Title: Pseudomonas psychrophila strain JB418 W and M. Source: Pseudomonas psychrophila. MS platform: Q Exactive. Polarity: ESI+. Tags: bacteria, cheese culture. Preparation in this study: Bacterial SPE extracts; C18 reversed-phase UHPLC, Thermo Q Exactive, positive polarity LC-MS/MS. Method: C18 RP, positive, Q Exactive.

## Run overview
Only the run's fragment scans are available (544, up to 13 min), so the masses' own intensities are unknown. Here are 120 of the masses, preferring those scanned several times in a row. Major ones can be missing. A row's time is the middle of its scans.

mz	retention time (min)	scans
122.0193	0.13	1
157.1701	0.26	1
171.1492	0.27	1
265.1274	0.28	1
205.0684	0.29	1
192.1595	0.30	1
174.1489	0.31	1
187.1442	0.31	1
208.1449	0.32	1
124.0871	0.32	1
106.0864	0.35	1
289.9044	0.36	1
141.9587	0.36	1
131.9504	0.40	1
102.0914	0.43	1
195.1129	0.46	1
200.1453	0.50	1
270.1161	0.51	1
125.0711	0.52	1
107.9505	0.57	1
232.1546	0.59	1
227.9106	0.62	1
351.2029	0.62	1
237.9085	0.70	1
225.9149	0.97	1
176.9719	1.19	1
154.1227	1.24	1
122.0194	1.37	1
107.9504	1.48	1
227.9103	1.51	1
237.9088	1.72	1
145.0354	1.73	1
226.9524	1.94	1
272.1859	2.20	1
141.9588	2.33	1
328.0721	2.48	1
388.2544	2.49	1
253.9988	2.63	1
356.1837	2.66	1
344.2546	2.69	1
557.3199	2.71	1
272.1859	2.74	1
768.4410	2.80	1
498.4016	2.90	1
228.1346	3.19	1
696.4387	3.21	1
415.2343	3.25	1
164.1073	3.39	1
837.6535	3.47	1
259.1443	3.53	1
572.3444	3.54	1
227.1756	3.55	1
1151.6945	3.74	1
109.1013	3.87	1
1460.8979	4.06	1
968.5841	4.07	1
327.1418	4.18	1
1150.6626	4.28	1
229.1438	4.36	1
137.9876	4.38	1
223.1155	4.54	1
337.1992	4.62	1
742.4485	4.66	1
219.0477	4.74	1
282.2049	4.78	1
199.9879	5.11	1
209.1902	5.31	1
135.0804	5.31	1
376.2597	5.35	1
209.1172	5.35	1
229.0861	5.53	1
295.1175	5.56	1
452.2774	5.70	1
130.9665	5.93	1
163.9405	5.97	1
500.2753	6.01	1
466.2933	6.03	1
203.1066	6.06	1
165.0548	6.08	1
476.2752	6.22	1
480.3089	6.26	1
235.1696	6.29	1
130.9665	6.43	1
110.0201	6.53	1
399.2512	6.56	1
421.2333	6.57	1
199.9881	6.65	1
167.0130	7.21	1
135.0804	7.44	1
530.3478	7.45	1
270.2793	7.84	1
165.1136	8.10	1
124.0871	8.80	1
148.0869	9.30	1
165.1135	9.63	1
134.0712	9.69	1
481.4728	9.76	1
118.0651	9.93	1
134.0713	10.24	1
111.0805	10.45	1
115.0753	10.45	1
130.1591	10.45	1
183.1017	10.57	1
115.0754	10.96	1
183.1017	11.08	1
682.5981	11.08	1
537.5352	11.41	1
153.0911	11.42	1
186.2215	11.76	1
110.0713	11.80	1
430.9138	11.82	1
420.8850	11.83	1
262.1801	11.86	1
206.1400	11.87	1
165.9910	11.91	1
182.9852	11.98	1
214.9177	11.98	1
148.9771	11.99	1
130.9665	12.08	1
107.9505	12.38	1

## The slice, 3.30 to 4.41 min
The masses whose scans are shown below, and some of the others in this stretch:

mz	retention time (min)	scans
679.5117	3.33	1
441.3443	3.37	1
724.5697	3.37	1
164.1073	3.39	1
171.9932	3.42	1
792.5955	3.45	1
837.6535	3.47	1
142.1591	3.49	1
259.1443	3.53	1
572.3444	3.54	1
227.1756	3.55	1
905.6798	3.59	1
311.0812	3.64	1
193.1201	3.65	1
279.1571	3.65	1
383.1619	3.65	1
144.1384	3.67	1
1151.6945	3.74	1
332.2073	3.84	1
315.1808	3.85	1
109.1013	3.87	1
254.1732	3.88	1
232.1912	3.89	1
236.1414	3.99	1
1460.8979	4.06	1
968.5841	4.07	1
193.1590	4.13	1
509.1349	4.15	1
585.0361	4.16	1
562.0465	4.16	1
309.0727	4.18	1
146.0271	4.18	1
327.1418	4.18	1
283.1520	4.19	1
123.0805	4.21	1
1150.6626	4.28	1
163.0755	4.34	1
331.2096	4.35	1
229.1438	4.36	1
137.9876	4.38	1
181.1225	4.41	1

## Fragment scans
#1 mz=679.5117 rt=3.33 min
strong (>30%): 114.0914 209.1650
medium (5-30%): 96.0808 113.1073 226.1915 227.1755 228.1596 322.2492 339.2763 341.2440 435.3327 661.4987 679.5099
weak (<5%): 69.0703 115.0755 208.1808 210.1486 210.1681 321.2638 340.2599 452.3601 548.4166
[M+H]+ of C36H66N6O6; best candidate, uncertain: O=C1CCCCCNC(=O)CCCCCNC(=O)CCCCCNC(=O)CCCCCNC(=O)CCCCCNC(=O)CCCCCN1.
Possible structures for C36H66N6O6 [M+H]+ (probability):
O=C1CCCCCNC(=O)CCCCCNC(=O)CCCCCNC(=O)CCCCCNC(=O)CCCCCNC(=O)CCCCCN1 (0.63)
something else (0.37)
Annotated peaks:
96.0808 C6H10N+
113.1073 C6H13N2+
114.0914 C6H12NO+
209.1650 C12H21N2O+
226.1915 C12H24N3O+
227.1755 C12H23N2O2+
228.1596 C12H22NO3+
322.2492 C18H32N3O2+
339.2763 C18H35N4O2+
341.2440 C18H33N2O4+
435.3327 C24H43N4O3+
679.5099 precursor

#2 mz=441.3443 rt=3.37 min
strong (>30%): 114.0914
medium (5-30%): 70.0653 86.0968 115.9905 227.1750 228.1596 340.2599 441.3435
Tentative composition C23H45N4O4+.
Annotated peaks:
70.0653 C4H8N+
86.0968 C5H12N+
114.0914 C6H12NO+
227.1750 C12H23N2O2+
228.1596 C12H22NO3+
340.2599 C18H34N3O3+
441.3435 precursor

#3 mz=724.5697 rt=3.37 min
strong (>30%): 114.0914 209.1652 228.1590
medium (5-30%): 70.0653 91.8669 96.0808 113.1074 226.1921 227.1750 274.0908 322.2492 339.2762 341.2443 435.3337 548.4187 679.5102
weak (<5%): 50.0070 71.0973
Small ions: 114.0914 C6H12NO+, 113.1074 C6H13N2+, 96.0808 C6H10N+, 70.0653 C4H8N+.

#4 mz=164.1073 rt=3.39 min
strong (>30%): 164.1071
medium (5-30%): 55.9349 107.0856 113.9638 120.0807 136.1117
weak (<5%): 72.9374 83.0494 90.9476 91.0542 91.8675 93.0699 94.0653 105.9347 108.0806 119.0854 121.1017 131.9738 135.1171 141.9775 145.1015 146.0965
Ion formula C10H14NO+; adduct and structure open.
Annotated peaks:
83.0494 C5H7O+
91.0542 C7H7+
93.0699 C7H9+
94.0653 C6H8N+
107.0856 C8H11+
108.0806 C7H10N+
119.0854 C9H11+
120.0807 C8H10N+
121.1017 C9H13+
136.1117 C9H14N+
146.0965 C10H12N+
164.1071 precursor

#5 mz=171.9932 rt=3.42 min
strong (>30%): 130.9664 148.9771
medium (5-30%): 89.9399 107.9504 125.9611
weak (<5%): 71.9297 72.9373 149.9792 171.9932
Reads as inorganic or metal-containing ion.

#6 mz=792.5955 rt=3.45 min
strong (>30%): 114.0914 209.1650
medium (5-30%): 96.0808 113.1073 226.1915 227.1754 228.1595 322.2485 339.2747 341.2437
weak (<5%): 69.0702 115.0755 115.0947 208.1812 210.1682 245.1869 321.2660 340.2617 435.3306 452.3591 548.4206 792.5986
Small ions: 114.0914 C6H12NO+, 113.1073 C6H13N2+, 96.0808 C6H10N+.

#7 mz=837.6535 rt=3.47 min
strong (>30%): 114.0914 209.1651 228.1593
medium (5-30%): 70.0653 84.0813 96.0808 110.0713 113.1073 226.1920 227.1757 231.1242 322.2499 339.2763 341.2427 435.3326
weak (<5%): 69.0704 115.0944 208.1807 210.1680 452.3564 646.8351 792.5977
Small ions: 114.0914 C6H12NO+, 113.1073 C6H13N2+, 110.0713 C5H8N3+, 96.0808 C6H10N+, 84.0813 C5H10N+, 70.0653 C4H8N+.

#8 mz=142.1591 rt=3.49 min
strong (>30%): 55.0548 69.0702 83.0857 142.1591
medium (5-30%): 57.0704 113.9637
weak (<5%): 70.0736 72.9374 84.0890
Ion formula C9H20N+; adduct and structure open.
Annotated peaks:
55.0548 C4H7+
57.0704 C4H9+
69.0702 C5H9+
83.0857 C6H11+
142.1591 precursor

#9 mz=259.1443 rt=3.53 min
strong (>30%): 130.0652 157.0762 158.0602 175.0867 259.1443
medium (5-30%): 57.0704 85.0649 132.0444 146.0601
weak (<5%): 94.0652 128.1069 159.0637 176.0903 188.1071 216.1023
Level 3: related to the [M+H]+ ion of C5:0 Serotonin, CCCCC(=O)NCCc1c[nH]c2ccc(O)cc12, with -H2 (-2.0157 Da). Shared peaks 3, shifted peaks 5. Formula C15H18N2O2, [M+H]+. Probably two fewer hydrogens (one more ring or double bond); the site is not known. The link is tentative.
Annotated peaks:
57.0704 C4H9+
85.0649 C5H9O+
130.0652 C9H8N+
132.0444 C8H6NO+
157.0762 C10H9N2+
158.0602 C10H8NO+
175.0867 C10H11N2O+
259.1443 precursor

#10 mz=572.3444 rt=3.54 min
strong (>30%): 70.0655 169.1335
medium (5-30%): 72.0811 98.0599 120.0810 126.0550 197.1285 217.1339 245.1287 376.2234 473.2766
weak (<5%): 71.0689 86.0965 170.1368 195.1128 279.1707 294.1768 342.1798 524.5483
Tentatively CC(C)CC(NC(=O)C(Cc1ccccc1)NC(=O)C1CCCN1C(=O)C1CCCN1C(=O)C(N)C(C)C)C(=O)O or a related isomer (C30H45N5O6, [M+H]+). Likely class: Polypeptides.
Annotated peaks:
70.0655 C4H8N+
72.0811 C4H10N+
98.0599 C5H8NO+
120.0810 C8H10N+
126.0550 C6H8NO2+
169.1335 C9H17N2O+
197.1285 C10H17N2O2+
217.1339 C13H17N2O+
245.1287 C14H17N2O2+
279.1707 C15H23N2O3+
376.2234 C20H30N3O4+
473.2766 C25H37N4O5+

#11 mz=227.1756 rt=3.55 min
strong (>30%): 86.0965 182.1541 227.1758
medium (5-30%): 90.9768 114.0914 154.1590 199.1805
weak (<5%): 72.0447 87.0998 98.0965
Ion formula C12H23N2O2+; adduct and structure open.
Annotated peaks:
72.0447 C3H6NO+
86.0965 C5H12N+
98.0965 C6H12N+
114.0914 C6H12NO+
154.1590 C10H20N+
182.1541 C11H20NO+
199.1805 C11H23N2O+
227.1758 precursor

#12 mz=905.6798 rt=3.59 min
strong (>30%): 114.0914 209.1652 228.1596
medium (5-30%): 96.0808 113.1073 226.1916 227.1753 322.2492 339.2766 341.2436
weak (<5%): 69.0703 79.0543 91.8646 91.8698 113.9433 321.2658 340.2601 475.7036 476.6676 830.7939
Small ions: 114.0914 C6H12NO+, 113.1073 C6H13N2+, 96.0808 C6H10N+.

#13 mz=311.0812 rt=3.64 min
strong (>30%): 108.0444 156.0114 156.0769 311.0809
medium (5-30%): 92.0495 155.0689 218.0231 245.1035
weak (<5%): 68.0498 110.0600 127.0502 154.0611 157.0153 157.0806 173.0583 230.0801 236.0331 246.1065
Putatively Sulfadimethoxine (C12H14N4O4S, [M+H]+): COc1cc(NS(=O)(=O)c2ccc(N)cc2)nc(OC)n1 Ambiguous: Sulfadoxine (COc1ncnc(NS(=O)(=O)c2ccc(N)cc2)c1OC) fits too.
Annotated peaks:
92.0495 C6H6N+
108.0444 C6H6NO+
110.0600 C6H8NO+
127.0502 C5H7N2O2+
154.0611 C6H8N3O2+
156.0114 C6H6NO2S+
156.0769 C6H10N3O2+
218.0231 C6H8N3O4S+
245.1035 C12H13N4O2+
311.0809 precursor

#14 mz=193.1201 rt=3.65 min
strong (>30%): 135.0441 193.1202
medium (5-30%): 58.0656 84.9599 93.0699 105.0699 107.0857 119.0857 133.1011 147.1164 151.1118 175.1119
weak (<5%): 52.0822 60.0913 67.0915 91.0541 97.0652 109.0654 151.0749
Small ions: 151.1118 C10H15O+, 119.0857 C9H11+, 58.0656 C3H8N+.

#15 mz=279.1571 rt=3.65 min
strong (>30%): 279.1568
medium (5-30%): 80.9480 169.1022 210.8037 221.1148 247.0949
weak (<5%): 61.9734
Tentative composition C14H24NaO4+.

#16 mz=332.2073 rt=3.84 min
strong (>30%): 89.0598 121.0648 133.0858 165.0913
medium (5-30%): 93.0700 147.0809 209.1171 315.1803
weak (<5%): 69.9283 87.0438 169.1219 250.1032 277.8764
Ion formula C16H30NO6+; adduct and structure open.
Annotated peaks:
89.0598 C4H9O2+
93.0700 C7H9+
121.0648 C8H9O+
133.0858 C6H13O3+
147.0809 C10H11O+
165.0913 C10H13O2+
315.1803 C16H27O6+

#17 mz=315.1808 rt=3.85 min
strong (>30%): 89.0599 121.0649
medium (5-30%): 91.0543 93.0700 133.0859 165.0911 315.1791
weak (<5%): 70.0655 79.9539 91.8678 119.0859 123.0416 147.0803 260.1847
[M+H]+ of C16H26O6; best candidate, uncertain: 2-[2-[2-[2-(2-phenoxyethoxy)ethoxy]ethoxy]ethoxy]ethanol, OCCOCCOCCOCCOCCOc1ccccc1.
Possible structures for C16H26O6 [M+H]+ (probability):
2-[2-[2-[2-(2-phenoxyethoxy)ethoxy]ethoxy]ethoxy]ethanol, OCCOCCOCCOCCOCCOc1ccccc1 (0.68)
something else (0.32)
Annotated peaks:
89.0599 C4H9O2+
91.0543 C7H7+
93.0700 C7H9+
121.0649 C8H9O+
133.0859 C6H13O3+
165.0911 C10H13O2+
315.1791 precursor

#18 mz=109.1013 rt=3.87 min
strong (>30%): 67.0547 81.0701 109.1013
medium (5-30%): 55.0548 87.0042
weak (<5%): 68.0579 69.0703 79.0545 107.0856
Ion formula C8H13+; adduct and structure open.
Annotated peaks:
55.0548 C4H7+
67.0547 C5H7+
69.0703 C5H9+
79.0545 C6H7+
81.0701 C6H9+
109.1013 precursor

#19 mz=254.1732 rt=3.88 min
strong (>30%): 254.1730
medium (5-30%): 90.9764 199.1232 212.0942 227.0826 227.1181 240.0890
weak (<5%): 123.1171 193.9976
Ion formula C12H25NNaO3+; adduct and structure open. Another ion of the same compound would help confirm this.

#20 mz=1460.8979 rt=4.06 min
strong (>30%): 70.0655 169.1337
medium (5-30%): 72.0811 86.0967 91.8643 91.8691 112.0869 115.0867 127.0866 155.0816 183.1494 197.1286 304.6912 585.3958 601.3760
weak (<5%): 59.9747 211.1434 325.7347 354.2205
Small ions: 169.1337 C9H17N2O+, 155.0816 C7H11N2O2+, 127.0866 C6H11N2O+, 115.0867 C5H11N2O+, 112.0869 C5H10N3+, 86.0967 C5H12N+, 72.0811 C4H10N+, 70.0655 C4H8N+.

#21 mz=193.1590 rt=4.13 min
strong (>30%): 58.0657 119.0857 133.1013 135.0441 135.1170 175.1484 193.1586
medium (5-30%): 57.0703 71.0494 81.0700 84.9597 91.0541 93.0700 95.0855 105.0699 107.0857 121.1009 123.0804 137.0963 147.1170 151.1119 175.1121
Ion C13H21O+, likely [M+H]+ of C13H20O; structure open.
Annotated peaks:
57.0703 C4H9+
71.0494 C4H7O+
81.0700 C6H9+
91.0541 C7H7+
93.0700 C7H9+
95.0855 C7H11+
105.0699 C8H9+
107.0857 C8H11+
119.0857 C9H11+
121.1009 C9H13+
123.0804 C8H11O+
133.1013 C10H13+
135.1170 C10H15+
137.0963 C9H13O+
147.1170 C11H15+
151.1119 C10H15O+
175.1484 C13H19+
193.1586 precursor

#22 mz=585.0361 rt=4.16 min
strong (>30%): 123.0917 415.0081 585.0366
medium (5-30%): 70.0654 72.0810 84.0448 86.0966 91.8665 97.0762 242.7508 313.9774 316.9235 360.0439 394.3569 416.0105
Small ions: 123.0917 C7H11N2+, 97.0762 C5H9N2+, 86.0966 C5H12N+, 84.0448 C4H6NO+, 72.0810 C4H10N+, 70.0654 C4H8N+.

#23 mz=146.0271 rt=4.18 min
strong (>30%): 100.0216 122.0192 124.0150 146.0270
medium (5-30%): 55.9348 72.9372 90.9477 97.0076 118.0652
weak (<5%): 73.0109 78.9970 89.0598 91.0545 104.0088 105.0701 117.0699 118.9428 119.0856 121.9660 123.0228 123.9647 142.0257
Tentative composition C5H8NO2S+. Some main peaks are unassigned, so the spectrum may be mixed.

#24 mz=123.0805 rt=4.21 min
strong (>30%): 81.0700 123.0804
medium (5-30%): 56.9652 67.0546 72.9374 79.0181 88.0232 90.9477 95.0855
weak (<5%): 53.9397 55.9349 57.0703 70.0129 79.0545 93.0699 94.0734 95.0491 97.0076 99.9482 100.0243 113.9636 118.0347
Ion C8H11O+, likely [M+H]+ of C8H10O; structure open.
Annotated peaks:
57.0703 C4H9+
67.0546 C5H7+
79.0181 C5H3O+
79.0545 C6H7+
81.0700 C6H9+
93.0699 C7H9+
95.0491 C6H7O+
95.0855 C7H11+
123.0804 precursor

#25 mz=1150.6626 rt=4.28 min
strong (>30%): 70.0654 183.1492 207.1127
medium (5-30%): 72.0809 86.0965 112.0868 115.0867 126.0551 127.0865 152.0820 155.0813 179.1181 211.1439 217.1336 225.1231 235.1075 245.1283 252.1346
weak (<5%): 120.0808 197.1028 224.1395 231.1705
Tentative composition C56H88N13O13+.
Annotated peaks:
70.0654 C4H8N+
72.0809 C4H10N+
86.0965 C5H12N+
112.0868 C5H10N3+
115.0867 C5H11N2O+
120.0808 C8H10N+
126.0551 C6H8NO2+
127.0865 C6H11N2O+
152.0820 C7H10N3O+
155.0813 C7H11N2O2+
179.1181 C10H15N2O+
183.1492 C10H19N2O+
207.1127 C11H15N2O2+
211.1439 C11H19N2O2+
217.1336 C13H17N2O+
225.1231 C11H17N2O3+
231.1705 C11H23N2O3+
235.1075 C12H15N2O3+
245.1283 C14H17N2O2+
252.1346 C12H18N3O3+

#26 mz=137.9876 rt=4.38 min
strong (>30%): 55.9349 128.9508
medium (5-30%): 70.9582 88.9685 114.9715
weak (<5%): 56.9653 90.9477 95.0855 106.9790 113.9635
Reads as inorganic or metal-containing ion.

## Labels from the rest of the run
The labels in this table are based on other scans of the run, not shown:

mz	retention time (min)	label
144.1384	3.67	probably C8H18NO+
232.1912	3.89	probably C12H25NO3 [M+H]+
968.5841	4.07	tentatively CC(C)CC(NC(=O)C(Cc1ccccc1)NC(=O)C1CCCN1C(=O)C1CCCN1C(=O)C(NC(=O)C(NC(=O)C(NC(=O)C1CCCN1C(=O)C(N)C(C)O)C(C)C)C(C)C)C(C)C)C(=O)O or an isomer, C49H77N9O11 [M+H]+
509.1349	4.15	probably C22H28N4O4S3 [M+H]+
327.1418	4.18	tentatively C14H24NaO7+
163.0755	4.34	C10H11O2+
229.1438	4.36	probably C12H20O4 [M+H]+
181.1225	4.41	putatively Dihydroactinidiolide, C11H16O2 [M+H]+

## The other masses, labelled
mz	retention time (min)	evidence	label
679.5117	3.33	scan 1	tentatively O=C1CCCCCNC(=O)CCCCCNC(=O)CCCCCNC(=O)CCCCCNC(=O)CCCCCNC(=O)CCCCCN1, C36H66N6O6 [M+H]+, usually a lab contaminant
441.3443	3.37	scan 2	tentatively C23H45N4O4+
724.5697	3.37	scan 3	no label
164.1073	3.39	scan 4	C10H14NO+
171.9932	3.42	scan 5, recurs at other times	probably an inorganic or metal-containing ion (perhaps background, or a peak's tail)
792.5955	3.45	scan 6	no label
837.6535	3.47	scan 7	no label
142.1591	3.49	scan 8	C9H20N+
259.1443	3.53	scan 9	probably C15H18N2O2 [M+H]+
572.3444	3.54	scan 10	tentatively CC(C)CC(NC(=O)C(Cc1ccccc1)NC(=O)C1CCCN1C(=O)C1CCCN1C(=O)C(N)C(C)C)C(=O)O or an isomer, C30H45N5O6 [M+H]+
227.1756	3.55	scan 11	C12H23N2O2+
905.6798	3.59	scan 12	no label
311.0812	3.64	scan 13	putatively Sulfadimethoxine or an isomer, C12H14N4O4S [M+H]+, often an added standard
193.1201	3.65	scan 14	no label
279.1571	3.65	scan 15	tentatively C14H24NaO4+
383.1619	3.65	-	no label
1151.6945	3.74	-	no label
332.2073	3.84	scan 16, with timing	probably [M+NH4]+ of the molecule that gives 315.1808 (C16H26O6), usually a lab contaminant
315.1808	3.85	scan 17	tentatively 2-[2-[2-[2-(2-phenoxyethoxy)ethoxy]ethoxy]ethoxy]ethanol, C16H26O6 [M+H]+, usually a lab contaminant
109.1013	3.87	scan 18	C8H13+
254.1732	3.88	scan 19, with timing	probably [M+Na]+ of the molecule that gives 232.1912 (C12H25NO3)
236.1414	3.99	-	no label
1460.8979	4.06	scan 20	no label
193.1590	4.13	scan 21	probably C13H20O [M+H]+
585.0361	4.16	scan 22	no label
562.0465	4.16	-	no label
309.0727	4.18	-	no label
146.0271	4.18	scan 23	tentatively C5H8NO2S+ (the spectrum may be mixed)
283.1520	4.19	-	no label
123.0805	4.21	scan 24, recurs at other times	probably C8H10O [M+H]+ (perhaps background, or a peak's tail)
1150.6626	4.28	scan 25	tentatively C56H88N13O13+
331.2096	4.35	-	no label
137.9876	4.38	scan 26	probably an inorganic or metal-containing ion

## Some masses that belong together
- At 3.85 min, 2 masses probably come from one molecule, tentatively 2-[2-[2-[2-(2-phenoxyethoxy)ethoxy]ethoxy]ethoxy]ethanol (C16H26O6), usually a lab contaminant: 315.1808 [M+H]+ and 332.2073 [M+NH4]+.
- At 3.89 min, 2 masses probably come from one molecule, C12H25NO3: 232.1912 [M+H]+ and 254.1732 [M+Na]+.